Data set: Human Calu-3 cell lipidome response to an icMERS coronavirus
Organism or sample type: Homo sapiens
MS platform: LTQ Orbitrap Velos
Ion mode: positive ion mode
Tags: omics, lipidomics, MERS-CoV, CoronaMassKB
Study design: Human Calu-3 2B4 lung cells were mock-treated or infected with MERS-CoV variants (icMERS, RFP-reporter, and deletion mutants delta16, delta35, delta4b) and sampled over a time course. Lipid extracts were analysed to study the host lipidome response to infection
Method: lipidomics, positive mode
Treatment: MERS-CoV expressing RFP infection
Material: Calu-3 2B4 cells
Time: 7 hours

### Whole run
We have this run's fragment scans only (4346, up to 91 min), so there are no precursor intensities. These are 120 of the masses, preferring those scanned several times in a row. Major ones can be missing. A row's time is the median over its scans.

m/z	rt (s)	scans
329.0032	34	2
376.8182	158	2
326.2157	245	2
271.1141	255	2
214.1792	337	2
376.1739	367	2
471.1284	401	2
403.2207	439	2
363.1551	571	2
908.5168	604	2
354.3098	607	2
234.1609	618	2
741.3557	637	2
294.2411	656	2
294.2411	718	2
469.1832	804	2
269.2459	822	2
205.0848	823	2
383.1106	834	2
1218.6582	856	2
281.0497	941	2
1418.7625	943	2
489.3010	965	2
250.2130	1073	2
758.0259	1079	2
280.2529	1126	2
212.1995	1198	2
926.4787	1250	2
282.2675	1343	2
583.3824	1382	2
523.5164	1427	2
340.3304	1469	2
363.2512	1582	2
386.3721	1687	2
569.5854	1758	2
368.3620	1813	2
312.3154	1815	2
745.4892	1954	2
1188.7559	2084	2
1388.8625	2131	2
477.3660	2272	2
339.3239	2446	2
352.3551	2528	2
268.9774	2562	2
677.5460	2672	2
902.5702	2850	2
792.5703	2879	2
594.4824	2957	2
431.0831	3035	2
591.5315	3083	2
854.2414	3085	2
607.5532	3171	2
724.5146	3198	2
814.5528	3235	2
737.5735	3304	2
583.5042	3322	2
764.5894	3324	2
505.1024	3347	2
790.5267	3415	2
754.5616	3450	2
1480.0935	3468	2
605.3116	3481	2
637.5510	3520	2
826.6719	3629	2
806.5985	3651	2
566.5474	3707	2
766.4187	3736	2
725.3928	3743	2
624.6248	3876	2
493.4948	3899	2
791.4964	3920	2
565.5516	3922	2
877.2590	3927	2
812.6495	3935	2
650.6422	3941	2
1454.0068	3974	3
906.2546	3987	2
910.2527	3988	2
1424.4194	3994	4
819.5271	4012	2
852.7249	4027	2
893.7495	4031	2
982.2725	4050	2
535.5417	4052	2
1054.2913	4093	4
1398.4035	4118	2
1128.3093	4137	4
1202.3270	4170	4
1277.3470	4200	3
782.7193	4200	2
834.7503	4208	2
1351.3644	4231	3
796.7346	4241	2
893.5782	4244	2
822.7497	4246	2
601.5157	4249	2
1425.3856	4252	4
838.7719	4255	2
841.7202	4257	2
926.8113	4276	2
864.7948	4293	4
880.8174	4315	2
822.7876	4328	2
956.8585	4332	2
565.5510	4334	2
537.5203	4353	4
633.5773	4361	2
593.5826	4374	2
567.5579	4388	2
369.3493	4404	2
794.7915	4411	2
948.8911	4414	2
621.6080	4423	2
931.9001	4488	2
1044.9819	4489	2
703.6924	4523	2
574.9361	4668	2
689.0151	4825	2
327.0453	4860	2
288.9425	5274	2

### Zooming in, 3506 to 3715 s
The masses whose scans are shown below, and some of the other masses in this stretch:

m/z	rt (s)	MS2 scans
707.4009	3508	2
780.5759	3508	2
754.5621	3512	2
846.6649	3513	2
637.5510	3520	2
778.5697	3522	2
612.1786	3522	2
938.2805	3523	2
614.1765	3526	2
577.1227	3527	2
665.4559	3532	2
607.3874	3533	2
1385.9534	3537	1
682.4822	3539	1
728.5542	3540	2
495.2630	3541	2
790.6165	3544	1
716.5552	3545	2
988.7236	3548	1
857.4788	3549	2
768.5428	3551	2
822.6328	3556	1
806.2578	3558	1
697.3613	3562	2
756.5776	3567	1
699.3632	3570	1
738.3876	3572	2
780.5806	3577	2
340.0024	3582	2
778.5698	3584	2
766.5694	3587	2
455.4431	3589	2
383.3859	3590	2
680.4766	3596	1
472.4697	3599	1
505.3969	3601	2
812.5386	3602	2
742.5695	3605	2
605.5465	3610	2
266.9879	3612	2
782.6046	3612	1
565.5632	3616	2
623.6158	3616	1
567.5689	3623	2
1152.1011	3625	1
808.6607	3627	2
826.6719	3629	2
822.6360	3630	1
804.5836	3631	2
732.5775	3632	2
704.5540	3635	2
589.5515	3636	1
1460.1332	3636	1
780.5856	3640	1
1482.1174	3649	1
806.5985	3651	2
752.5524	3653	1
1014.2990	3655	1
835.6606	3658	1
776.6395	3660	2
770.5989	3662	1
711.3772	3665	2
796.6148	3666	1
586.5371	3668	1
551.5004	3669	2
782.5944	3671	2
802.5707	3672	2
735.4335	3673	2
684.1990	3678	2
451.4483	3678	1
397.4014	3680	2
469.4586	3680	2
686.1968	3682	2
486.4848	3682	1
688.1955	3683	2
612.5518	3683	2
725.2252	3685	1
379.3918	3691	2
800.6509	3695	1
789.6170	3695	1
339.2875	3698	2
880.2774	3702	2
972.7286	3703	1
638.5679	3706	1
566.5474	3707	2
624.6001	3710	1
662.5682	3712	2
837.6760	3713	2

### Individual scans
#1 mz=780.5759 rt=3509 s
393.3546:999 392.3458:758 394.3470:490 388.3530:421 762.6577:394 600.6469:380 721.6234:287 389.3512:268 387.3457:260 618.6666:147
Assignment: Tentative composition C45H81NO7P+. The selected precursor is its M+2 isotope peak.

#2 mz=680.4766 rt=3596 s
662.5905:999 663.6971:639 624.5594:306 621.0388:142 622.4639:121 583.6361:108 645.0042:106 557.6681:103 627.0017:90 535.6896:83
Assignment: Tentative composition C42H67NO4P+. This ion alone may not settle the call.

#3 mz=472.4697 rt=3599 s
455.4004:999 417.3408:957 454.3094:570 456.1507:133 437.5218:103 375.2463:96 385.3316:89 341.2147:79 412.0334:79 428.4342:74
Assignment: Tentative composition C29H62NO3+. This scan alone may not settle the call. Much of the strong signal is not assigned to this ion.

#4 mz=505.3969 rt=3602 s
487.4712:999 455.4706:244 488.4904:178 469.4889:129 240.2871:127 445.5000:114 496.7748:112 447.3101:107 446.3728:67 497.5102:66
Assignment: Tentative composition C30H53N2O4+. This scan alone may not settle the call.

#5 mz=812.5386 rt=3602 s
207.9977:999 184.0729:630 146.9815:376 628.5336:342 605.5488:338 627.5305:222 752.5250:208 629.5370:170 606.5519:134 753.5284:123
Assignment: Probably PS 38:4, C44H78NO10P, as [M+H]+. Estimated probability 0.90.
Annotated peaks: 184.0729 C5H15NO4P+; 605.5488 C39H73O4+; 753.5284 C42H76NO8P+•

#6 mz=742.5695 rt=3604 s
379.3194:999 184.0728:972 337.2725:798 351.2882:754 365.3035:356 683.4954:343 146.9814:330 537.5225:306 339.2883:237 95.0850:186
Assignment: Tentative composition C42H81NO7P+. Estimated probability 0.86.
Annotated peaks: 95.0850 C7H11+; 184.0728 C5H15NO4P+; 337.2725 C21H37O3+; 339.2883 C21H39O3+; 351.2882 C22H39O3+; 365.3035 C23H41O3+; 379.3194 C24H43O3+; 537.5225 C35H69O3+

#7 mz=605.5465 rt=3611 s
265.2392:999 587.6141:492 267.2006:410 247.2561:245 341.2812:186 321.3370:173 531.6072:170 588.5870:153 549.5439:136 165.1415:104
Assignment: Composition C39H73O4+; not identified further. This scan alone may not settle the call.

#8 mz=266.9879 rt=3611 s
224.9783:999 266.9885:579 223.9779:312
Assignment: Likely inorganic or metal-containing ion. Estimated probability 0.80.

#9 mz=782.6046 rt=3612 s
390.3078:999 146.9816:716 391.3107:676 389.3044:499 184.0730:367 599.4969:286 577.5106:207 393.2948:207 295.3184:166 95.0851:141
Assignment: Tentative composition C45H85NO7P+. This scan alone may not settle the call. Estimated probability 0.68.
Annotated peaks: 95.0851 C7H11+; 184.0730 C5H15NO4P+; 389.3044 C25H41O3+

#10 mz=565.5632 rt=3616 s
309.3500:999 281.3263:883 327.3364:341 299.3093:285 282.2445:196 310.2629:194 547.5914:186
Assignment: Composition C36H73N2O2+; not identified further. This scan alone may not settle the call.

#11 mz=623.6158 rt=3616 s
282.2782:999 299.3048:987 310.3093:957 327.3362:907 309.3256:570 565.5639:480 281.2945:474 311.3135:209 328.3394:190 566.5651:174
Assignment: Tentative composition C38H79N4O2+. This scan alone may not settle the call. Estimated probability 0.70.
Annotated peaks: 281.2945 C18H37N2+; 282.2782 C18H36NO+; 299.3048 C18H39N2O+; 309.3256 C20H41N2+; 310.3093 C20H40NO+; 327.3362 C20H43N2O+; 565.5639 C36H73N2O2+ (loss of C2H6N2)
Ranked candidates for C38H78N4O2 [M+H]+: CCCCCCCCCCCCCCCC(=O)NCCNCCNCCNC(=O)CCCCCCCCCCCCCCC (27%); none of these (73%)

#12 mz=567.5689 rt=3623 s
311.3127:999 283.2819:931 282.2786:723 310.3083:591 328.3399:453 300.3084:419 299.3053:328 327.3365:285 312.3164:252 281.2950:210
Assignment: Composition C36H73N2O2+; not identified further. The selected precursor is its M+2 isotope peak.

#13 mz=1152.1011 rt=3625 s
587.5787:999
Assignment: Tentative composition C72H144N4NaO4+. This ion alone may not settle the call. Much of the strong signal is not assigned to this ion.

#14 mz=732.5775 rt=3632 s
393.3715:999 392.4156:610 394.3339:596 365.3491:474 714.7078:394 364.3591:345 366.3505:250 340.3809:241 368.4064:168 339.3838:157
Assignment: Tentative composition C41H81NO7P+. The selected precursor is its M+2 isotope peak.

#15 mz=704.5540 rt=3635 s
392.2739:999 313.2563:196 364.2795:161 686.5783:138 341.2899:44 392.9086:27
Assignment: Composition C39H79NO7P+; not identified further. This scan alone may not settle the call.

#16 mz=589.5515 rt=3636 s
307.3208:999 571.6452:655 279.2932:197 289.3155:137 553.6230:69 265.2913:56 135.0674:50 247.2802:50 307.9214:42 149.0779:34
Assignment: Composition C39H73O3+; not identified further. This scan alone may not settle the call.

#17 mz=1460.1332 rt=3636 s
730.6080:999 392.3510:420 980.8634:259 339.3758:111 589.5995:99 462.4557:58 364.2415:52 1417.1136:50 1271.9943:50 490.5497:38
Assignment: Tentative composition C82H161N2O14P2+. This ion alone may not settle the call. Much of the strong signal is not assigned to this ion.

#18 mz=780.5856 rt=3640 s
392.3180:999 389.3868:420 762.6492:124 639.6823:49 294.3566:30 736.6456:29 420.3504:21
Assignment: Composition C45H83NO7P+; not identified further. Estimated probability 0.97. Likely class: Glycerophospholipids. This scan alone may not settle the call.

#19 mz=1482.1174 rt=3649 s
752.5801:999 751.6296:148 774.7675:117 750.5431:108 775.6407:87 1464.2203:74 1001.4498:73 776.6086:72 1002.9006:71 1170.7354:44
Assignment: Tentative composition C82H160N2NaO14P2+. This ion alone may not settle the call. Much of the strong signal is not assigned to this ion.

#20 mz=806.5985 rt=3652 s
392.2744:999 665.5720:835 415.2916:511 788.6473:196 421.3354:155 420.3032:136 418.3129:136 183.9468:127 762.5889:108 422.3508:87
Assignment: Tentative composition C47H85NO7P+. This scan alone may not settle the call.

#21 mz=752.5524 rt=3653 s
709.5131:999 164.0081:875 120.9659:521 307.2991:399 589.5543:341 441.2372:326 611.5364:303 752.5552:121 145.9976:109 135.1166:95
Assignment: Probably PE O-36:2, C41H80NO7P, as [M+Na]+. This ion alone may not settle the call. Estimated probability 0.83.
Annotated peaks: 135.1166 C10H15+; 145.9976 C2H6NNaO3P+; 164.0081 C2H8NNaO4P+; 307.2991 C21H39O+; 441.2372 C21H39NaO6P+; 589.5543 C39H73O3+; 611.5364 C39H72NaO3+; 709.5131 C39H75NaO7P+ (loss of C2H5N); 752.5552 precursor

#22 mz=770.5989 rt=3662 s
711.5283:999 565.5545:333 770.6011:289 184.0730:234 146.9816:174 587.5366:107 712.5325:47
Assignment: Tentative composition C42H86NNaO7P+. Estimated probability 0.81. Likely class: Glycerophospholipids.
Annotated peaks: 146.9816 C2H5NaO4P+; 565.5545 C37H73O3+; 711.5283 C39H77NaO7P+ (loss of C3H9N); 770.6011 precursor

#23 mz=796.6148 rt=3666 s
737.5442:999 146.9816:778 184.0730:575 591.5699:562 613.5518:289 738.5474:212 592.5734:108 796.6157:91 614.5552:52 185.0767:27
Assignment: Tentative composition C44H88NNaO7P+. Estimated probability 0.80.
Annotated peaks: 146.9816 C2H5NaO4P+; 613.5518 C39H74NaO3+; 737.5442 C41H79NaO7P+ (loss of C3H9N); 796.6157 precursor

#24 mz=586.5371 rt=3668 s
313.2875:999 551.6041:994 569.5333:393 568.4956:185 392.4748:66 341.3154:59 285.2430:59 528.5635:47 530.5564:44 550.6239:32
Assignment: Tentative composition C35H72NO5+.

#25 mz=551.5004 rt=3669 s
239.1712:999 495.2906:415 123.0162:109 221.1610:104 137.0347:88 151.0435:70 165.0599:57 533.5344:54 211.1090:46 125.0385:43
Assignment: Composition C35H67O4+; not identified further. This scan alone may not settle the call.

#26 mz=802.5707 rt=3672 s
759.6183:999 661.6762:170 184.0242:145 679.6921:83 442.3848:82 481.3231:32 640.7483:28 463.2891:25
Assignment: Tentative composition C45H82NNaO7P+. This ion alone may not settle the call. Much of the strong signal is not assigned to this ion.

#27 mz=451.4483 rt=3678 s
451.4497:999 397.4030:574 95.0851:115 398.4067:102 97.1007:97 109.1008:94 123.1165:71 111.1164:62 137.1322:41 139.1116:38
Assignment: Candidate ion formulas, none certain: C30H59O2+, score 0.89. Assuming C30H59O2+: fragment formulas: 397.4030 C26H53O2+, 139.1116 C9H15O+, 137.1322 C10H17+, 123.1165 C9H15+, 111.1164 C8H15+, 109.1008 C8H13+, 97.1007 C7H13+, 95.0851 C7H11+.

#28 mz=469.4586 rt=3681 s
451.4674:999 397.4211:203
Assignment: Tentative composition C30H61O3+. This scan alone may not settle the call. Much of the strong signal is not assigned to this ion.

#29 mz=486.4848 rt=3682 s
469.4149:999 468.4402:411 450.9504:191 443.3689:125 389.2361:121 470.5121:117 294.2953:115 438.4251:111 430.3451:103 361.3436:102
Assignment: Tentative composition C30H64NO3+. This scan alone may not settle the call.

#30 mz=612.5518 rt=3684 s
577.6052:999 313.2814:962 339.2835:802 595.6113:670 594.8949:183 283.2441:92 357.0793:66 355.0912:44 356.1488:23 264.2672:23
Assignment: Tentative composition C37H74NO5+. Much of the strong signal is not assigned to this ion.

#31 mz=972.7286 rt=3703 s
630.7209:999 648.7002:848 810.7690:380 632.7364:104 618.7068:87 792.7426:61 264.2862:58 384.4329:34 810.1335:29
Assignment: Composition C54H102NO13+; not identified further. This scan alone may not settle the call.

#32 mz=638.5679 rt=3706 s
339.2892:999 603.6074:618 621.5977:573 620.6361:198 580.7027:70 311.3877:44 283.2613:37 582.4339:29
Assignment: Tentative composition C39H76NO5+.

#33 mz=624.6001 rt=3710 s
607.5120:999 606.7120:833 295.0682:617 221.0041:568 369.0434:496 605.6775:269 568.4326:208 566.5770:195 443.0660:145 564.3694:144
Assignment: Likely siloxane background ion. This scan alone may not settle the call. Estimated probability 0.93.

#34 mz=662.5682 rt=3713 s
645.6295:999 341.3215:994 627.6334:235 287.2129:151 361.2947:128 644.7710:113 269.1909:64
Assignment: Tentative composition C41H76NO5+. This scan alone may not settle the call. Much of the strong signal is not assigned to this ion.

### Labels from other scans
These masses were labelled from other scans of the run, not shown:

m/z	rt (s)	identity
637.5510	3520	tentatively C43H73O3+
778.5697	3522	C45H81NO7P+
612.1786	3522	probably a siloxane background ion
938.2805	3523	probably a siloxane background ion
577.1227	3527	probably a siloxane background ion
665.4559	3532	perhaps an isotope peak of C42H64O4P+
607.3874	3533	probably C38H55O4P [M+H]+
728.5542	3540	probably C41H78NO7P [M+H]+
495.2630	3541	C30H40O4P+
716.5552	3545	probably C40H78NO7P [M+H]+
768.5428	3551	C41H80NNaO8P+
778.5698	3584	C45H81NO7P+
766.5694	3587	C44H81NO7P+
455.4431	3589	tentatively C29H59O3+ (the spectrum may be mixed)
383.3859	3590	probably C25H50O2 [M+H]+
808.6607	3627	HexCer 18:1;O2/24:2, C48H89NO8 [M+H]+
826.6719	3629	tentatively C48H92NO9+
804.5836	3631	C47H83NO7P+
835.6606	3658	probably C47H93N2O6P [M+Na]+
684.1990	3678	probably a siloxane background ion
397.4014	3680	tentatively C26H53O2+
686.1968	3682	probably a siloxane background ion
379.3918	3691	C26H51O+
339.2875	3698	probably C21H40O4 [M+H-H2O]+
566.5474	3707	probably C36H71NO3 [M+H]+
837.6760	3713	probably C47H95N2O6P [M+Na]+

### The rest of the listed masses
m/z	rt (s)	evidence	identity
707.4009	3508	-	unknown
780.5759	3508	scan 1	perhaps an isotope peak of C45H81NO7P+
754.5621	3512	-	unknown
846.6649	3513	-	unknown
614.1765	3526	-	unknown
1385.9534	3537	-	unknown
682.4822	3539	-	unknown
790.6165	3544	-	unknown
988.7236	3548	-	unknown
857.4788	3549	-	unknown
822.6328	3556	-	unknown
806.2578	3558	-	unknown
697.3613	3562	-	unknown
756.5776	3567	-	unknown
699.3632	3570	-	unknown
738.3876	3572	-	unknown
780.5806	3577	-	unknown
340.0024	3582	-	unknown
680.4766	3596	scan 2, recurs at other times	tentatively C42H67NO4P+ (perhaps background, or a peak's tail)
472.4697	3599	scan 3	tentatively C29H62NO3+ (the spectrum may be mixed)
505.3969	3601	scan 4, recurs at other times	tentatively C30H53N2O4+ (perhaps background, or a peak's tail)
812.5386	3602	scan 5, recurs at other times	likely PS 38:4, C44H78NO10P [M+H]+ (perhaps background, or a peak's tail)
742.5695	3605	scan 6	tentatively C42H81NO7P+
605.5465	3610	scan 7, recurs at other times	probably C39H73O4+ (perhaps background, or a peak's tail)
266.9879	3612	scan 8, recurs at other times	probably an inorganic or metal-containing ion (perhaps background, or a peak's tail)
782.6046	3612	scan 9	tentatively C45H85NO7P+
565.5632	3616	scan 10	probably C36H73N2O2+
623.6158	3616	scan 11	tentatively C38H79N4O2+
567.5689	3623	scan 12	perhaps an isotope peak of C36H73N2O2+
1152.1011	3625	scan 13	tentatively C72H144N4NaO4+ (the spectrum may be mixed)
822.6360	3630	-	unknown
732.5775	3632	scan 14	perhaps an isotope peak of C41H81NO7P+
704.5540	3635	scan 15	probably C39H79NO7P+
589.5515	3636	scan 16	probably C39H73O3+
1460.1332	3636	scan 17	tentatively C82H161N2O14P2+ (the spectrum may be mixed)
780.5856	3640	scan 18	probably C45H83NO7P+
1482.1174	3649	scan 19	tentatively C82H160N2NaO14P2+ (the spectrum may be mixed)
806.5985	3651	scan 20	tentatively C47H85NO7P+
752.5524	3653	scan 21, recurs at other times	likely PE O-36:2, C41H80NO7P [M+Na]+ (perhaps background, or a peak's tail)
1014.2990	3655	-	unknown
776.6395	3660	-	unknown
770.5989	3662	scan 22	tentatively C42H86NNaO7P+
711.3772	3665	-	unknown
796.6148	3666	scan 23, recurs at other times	tentatively C44H88NNaO7P+ (perhaps background, or a peak's tail)
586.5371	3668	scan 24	tentatively C35H72NO5+
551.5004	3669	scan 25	probably C35H67O4+
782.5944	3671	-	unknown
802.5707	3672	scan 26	tentatively C45H82NNaO7P+ (the spectrum may be mixed)
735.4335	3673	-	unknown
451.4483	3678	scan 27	unknown
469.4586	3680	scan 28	tentatively C30H61O3+ (the spectrum may be mixed)
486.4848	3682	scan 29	tentatively C30H64NO3+
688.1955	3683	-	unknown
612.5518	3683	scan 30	tentatively C37H74NO5+ (the spectrum may be mixed)
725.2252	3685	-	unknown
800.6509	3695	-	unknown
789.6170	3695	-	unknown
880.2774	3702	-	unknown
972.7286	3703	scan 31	probably C54H102NO13+
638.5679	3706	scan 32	tentatively C39H76NO5+
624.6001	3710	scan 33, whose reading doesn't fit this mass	unknown
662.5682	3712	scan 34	tentatively C41H76NO5+ (the spectrum may be mixed)